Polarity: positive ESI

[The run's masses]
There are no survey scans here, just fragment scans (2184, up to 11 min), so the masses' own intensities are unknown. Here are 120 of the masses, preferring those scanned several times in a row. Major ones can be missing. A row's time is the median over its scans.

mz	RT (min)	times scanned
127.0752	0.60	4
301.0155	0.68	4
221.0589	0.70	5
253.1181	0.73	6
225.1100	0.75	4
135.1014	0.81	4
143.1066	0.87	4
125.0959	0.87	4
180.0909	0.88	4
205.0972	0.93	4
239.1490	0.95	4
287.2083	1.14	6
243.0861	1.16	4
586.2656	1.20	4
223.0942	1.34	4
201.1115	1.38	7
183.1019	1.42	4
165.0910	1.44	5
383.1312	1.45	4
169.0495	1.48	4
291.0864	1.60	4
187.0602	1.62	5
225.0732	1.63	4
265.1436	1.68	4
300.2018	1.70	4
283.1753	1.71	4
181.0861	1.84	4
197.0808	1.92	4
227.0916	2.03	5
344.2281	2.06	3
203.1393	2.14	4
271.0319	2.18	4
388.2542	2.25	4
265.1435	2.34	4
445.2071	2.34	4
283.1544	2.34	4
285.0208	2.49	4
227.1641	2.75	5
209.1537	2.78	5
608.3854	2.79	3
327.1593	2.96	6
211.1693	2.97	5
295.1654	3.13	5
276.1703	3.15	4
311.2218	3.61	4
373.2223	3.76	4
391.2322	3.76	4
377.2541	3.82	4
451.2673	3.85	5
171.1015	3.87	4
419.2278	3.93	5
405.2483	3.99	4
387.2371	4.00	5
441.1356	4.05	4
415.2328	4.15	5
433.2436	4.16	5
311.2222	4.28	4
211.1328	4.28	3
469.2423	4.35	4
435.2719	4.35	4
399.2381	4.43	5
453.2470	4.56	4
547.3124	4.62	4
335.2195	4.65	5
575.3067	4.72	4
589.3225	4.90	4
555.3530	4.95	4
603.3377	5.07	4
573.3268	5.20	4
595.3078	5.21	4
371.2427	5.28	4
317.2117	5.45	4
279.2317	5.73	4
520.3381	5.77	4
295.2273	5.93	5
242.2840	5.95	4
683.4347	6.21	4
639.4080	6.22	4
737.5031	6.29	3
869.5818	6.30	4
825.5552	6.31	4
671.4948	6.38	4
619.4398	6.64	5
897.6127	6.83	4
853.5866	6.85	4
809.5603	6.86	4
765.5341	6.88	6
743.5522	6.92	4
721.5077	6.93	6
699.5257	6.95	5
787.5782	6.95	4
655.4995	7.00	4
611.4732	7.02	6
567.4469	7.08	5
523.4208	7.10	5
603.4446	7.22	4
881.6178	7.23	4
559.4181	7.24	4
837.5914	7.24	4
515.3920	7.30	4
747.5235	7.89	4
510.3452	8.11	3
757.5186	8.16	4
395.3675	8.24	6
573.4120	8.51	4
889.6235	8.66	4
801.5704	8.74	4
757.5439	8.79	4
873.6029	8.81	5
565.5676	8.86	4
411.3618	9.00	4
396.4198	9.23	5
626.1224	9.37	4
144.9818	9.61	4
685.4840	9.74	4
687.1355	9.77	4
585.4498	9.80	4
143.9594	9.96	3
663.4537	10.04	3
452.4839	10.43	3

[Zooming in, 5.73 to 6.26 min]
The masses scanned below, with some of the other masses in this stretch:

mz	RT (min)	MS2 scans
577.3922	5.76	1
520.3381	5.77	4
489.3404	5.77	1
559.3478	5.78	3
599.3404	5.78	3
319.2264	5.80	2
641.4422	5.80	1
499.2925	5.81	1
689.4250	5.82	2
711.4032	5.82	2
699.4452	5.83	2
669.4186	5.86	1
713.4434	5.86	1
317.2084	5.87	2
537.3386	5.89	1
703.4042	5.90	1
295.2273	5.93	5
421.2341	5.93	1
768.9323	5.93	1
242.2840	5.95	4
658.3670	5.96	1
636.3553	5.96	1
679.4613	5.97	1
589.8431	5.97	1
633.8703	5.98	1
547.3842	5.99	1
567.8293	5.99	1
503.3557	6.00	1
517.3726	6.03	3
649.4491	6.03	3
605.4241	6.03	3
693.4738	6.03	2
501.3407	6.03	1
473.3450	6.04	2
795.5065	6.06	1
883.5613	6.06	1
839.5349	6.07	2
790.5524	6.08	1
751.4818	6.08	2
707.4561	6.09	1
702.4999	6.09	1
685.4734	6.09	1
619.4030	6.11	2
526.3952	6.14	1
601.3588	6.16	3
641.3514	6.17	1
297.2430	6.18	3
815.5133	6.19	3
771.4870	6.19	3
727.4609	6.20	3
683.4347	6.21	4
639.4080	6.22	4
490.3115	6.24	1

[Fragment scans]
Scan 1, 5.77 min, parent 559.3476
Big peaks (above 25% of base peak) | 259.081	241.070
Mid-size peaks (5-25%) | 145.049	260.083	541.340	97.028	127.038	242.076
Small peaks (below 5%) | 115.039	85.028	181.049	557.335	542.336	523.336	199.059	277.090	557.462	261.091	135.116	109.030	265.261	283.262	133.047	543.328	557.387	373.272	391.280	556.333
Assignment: The ion is C29H51O10+. Confidence 0.94.
Fragment ions: m/z 259.081 C11H15O7+; m/z 241.070 C11H13O6+; m/z 145.049 C6H9O4+; m/z 127.038 C6H7O3+; m/z 115.039 C5H7O3+; m/z 97.028 C5H5O2+; m/z 85.028 C4H5O2+

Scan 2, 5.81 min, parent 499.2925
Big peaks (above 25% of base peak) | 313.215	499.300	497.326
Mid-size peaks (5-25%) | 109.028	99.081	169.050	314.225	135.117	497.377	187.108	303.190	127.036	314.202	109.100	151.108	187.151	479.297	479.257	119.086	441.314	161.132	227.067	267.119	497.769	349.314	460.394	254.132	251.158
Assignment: Fragments with one fitting formula: 169.050 C8H9O4+, 161.132 C12H17+, 151.108 C5H15N2O3+, 109.028 C6H5O2+.

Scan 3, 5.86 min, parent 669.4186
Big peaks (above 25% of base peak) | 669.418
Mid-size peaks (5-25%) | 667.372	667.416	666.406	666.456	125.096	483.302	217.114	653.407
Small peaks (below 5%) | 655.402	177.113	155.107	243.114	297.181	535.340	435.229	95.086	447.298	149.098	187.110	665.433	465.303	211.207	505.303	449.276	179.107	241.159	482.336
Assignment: Fragments with one fitting formula: 155.107 C9H15O2+, 125.096 C8H13O+, 95.086 C7H11+.

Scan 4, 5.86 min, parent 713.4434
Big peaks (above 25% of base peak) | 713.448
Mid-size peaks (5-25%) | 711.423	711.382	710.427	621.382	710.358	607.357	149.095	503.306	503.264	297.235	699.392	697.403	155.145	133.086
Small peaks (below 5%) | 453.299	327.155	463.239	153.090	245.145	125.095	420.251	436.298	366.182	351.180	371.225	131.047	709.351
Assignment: Fragments with one fitting formula: 133.086 C6H13O3+. Commonly read as 133.086 (polyethylene glycol unit), though other structures fit.

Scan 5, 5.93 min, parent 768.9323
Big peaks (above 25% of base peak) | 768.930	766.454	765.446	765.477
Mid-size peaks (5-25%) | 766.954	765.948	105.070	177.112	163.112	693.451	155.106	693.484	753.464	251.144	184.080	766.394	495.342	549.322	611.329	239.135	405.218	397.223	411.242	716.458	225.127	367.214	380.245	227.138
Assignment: Fragments with one fitting formula: 155.106 C9H15O2+, 105.070 C8H9+.

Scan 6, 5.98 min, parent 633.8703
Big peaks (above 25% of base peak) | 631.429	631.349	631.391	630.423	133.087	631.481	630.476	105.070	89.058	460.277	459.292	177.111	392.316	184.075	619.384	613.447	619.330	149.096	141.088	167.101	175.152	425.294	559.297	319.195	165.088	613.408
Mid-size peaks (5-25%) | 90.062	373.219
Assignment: Fragments with one fitting formula: 149.096 C10H13O+, 105.070 C8H9+.

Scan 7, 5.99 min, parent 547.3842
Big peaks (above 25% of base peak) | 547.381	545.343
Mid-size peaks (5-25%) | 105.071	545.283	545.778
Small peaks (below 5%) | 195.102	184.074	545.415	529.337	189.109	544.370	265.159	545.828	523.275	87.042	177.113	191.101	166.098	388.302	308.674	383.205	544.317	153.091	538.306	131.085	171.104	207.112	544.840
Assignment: Fragments with one fitting formula: 166.098 C8H12N3O+, 153.091 C9H13O2+.

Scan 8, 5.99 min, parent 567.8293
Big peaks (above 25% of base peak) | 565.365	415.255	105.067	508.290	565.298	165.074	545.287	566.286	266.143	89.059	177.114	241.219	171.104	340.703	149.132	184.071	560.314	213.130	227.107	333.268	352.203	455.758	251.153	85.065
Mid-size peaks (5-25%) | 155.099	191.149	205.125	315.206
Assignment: Fragments with one fitting formula: 149.132 C11H17+, 85.065 C5H9O+.

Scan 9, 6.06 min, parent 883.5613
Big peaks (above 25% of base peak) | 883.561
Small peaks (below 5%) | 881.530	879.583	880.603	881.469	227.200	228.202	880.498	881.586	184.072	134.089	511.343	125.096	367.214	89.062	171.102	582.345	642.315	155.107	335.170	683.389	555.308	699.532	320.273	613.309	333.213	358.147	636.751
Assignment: Fragments with one fitting formula: 171.102 C9H15O3+, 125.096 C8H13O+.

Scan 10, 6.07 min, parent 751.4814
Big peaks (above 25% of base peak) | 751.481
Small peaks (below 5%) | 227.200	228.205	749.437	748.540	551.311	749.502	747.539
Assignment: [M+Na]+ of C36H72O14; a weak lead is CCCCCCCCCCCC(=O)OCCOCCOCCOCCOCCOCCOCCOCCOCCOCCOCCOCCO or something close to it.

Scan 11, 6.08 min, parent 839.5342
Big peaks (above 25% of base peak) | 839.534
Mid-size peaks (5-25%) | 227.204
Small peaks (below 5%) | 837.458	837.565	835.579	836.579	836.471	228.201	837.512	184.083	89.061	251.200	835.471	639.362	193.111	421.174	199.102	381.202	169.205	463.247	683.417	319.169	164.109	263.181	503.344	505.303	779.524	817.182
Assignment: Tentative composition C40H80NaO16+. Another ion of the same compound would help confirm this.

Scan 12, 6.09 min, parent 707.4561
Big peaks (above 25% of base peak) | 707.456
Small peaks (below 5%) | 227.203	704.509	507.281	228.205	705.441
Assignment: Tentative composition C34H68NaO13+. A better scan would help confirm this.

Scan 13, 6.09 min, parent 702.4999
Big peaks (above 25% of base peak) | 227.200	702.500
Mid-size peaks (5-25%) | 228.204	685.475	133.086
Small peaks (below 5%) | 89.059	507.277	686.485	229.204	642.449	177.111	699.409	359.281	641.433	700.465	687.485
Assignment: [M+NH4]+ of C34H68O13; probably CCCCCCCCCCCC(=O)OCCOCCOCCOCCOCCOCCOCCOCCOCCOCCOCCO or a near isomer. Confidence 0.75. Class: Fatty Acyls.
Fragment ions: m/z 702.500 C34H72NO13+ (precursor); m/z 227.200 C14H27O2+; m/z 133.086 C6H13O3+; m/z 89.059 C4H9O2+

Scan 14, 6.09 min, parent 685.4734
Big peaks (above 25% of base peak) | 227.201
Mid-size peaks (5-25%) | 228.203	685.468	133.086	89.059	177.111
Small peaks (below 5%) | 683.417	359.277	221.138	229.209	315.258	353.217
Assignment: Appears at about the same time as scan 13, and the two masses fit one molecule, C34H68O13, as [M+NH4]+ there and [M+H]+ here. [M+H]+ of C34H68O13; probably CCCCCCCCCCCC(=O)OCCOCCOCCOCCOCCOCCOCCOCCOCCOCCOCCO or a near isomer. Confidence 0.73. Class: Fatty Acyls.
Fragment ions: m/z 685.468 C34H69O13+ (precursor); m/z 227.201 C14H27O2+; m/z 177.111 C8H17O4+; m/z 133.086 C6H13O3+; m/z 89.059 C4H9O2+

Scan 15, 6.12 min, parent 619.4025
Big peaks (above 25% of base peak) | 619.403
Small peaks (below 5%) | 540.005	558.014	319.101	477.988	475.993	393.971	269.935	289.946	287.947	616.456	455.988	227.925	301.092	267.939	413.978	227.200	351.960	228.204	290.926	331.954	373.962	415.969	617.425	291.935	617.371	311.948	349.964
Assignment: Tentative composition C30H60NaO11+. A better scan would help confirm this.

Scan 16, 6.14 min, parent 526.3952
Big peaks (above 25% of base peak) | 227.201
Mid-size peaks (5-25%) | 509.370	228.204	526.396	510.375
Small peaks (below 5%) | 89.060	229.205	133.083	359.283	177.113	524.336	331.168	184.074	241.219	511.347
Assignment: [M+NH4]+ of C26H52O9; probably CCCCCCCCCCCC(=O)OCCOCCOCCOCCOCCOCCOCCO or a near isomer. Confidence 0.72. Class: Fatty Acyls.
Fragment ions: m/z 526.396 C26H56NO9+ (precursor); m/z 227.201 C14H27O2+

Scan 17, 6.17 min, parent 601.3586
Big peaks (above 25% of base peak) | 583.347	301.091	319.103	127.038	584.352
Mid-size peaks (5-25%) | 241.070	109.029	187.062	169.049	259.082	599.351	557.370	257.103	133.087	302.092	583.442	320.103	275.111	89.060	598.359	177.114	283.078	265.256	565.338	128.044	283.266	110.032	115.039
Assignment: Neutral losses: H2O to 583.347. Fragments with one fitting formula: 169.049 C8H9O4+.

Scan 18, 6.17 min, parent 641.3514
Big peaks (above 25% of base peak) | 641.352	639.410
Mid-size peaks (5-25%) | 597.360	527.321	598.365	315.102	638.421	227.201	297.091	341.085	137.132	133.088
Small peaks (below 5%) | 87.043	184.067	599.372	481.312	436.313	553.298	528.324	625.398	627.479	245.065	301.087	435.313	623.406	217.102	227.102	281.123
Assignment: The ion is C31H54NaO12+. A better scan would help confirm this.

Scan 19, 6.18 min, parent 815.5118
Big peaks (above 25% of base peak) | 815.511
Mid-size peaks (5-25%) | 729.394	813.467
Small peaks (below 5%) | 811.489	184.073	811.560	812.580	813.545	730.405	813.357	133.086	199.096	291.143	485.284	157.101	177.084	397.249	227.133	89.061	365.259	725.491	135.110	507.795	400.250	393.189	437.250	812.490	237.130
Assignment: Fragments with one fitting formula: 157.101 C12H13+, 133.086 C6H13O3+. Commonly read as 133.086 (polyethylene glycol unit), though other structures fit.

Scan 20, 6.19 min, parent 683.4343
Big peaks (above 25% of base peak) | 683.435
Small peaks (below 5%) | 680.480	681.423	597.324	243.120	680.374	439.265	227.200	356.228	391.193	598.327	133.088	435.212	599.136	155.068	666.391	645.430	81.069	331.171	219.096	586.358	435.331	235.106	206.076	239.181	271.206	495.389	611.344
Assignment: Tentative composition C37H63O11+. A better scan would help confirm this.

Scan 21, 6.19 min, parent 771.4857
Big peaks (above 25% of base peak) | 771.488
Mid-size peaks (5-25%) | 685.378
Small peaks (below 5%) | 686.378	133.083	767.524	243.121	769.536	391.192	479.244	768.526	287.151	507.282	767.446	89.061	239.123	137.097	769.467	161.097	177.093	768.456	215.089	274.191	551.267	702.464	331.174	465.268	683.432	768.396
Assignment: Tentative composition C41H71O13+. A better scan would help confirm this.

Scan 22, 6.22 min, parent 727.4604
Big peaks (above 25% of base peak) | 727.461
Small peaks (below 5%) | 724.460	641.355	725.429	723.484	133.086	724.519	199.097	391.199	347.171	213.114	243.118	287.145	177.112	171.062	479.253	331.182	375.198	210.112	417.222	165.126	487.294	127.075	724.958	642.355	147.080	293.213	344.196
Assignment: Tentative composition C39H67O12+. A better scan would help confirm this.

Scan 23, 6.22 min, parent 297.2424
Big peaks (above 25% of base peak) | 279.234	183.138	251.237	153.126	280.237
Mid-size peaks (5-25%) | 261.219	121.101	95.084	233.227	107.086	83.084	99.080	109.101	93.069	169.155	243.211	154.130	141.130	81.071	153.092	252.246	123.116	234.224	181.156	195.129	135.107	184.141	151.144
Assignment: C18H33O3+; most likely C18H32O3 as [M+H]+. No structure assigned. Confidence 0.84.
Fragment ions: m/z 251.237 C17H31O+ (CH2O2 lost); m/z 243.211 C18H27+ (3 H2O lost); m/z 183.138 C11H19O2+; m/z 153.126 C10H17O+; m/z 153.092 C9H13O2+; m/z 123.116 C9H15+; m/z 121.101 C9H13+; m/z 109.101 C8H13+; m/z 107.086 C8H11+; m/z 99.080 C6H11O+; m/z 93.069 C7H9+

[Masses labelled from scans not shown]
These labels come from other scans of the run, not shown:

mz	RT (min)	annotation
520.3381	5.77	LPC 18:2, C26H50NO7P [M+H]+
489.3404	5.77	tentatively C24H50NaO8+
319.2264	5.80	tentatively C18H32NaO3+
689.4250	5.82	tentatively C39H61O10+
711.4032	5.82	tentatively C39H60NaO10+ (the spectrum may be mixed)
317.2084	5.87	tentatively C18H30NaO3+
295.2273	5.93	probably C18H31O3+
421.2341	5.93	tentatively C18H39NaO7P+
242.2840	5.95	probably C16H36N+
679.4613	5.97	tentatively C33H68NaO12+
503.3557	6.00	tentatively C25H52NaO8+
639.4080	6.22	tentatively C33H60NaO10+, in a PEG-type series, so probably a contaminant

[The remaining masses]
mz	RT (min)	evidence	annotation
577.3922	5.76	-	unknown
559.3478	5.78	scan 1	C29H51O10+
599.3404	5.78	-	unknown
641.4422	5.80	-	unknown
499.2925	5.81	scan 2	unknown
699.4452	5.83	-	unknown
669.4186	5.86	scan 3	unknown
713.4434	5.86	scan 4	unknown
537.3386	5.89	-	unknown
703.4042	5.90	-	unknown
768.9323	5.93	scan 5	unknown
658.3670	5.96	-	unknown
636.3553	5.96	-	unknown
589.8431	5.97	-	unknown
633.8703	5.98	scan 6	unknown
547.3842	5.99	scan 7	unknown
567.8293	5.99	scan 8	unknown
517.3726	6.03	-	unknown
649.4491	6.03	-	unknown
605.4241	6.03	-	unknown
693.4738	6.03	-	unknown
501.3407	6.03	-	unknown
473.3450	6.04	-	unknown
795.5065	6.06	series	likely a PEG-type polymer or detergent, in a series 44.026 Da apart in neutral mass
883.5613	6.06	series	likely a PEG-type polymer or detergent, in a series 44.026 Da apart in neutral mass
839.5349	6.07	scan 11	tentatively C40H80NaO16+, in a PEG-type series, so probably a contaminant
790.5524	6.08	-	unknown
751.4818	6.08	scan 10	tentatively CCCCCCCCCCCC(=O)OCCOCCOCCOCCOCCOCCOCCOCCOCCOCCOCCOCCO or an isomer, C36H72O14 [M+Na]+, usually a lab contaminant
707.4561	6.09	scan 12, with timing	probably [M+Na]+ of the molecule that gives 685.4734 (C34H68O13), usually a lab contaminant
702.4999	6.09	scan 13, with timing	probably [M+NH4]+ of the molecule that gives 685.4734 (C34H68O13), usually a lab contaminant
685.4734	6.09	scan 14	likely CCCCCCCCCCCC(=O)OCCOCCOCCOCCOCCOCCOCCOCCOCCOCCOCCO or an isomer, C34H68O13 [M+H]+, usually a lab contaminant
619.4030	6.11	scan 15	tentatively C30H60NaO11+
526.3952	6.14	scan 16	likely CCCCCCCCCCCC(=O)OCCOCCOCCOCCOCCOCCOCCO or an isomer, C26H52O9 [M+NH4]+, usually a lab contaminant
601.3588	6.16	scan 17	unknown
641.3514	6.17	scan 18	probably C31H54NaO12+
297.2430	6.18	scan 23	probably C18H32O3 [M+H]+
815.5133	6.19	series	likely a PEG-type polymer or detergent, in a series 44.026 Da apart in neutral mass
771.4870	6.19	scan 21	tentatively C41H71O13+, in a PEG-type series, so probably a contaminant
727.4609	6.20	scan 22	tentatively C39H67O12+, in a PEG-type series, so probably a contaminant
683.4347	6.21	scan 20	tentatively C37H63O11+, in a PEG-type series, so probably a contaminant
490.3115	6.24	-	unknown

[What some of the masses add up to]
- At 6.09 min, 3 masses probably come from one molecule, likely CCCCCCCCCCCC(=O)OCCOCCOCCOCCOCCOCCOCCOCCOCCOCCOCCO or an isomer (C34H68O13), usually a lab contaminant: 685.4734 [M+H]+, 707.4561 [M+Na]+ and 702.4999 [M+NH4]+.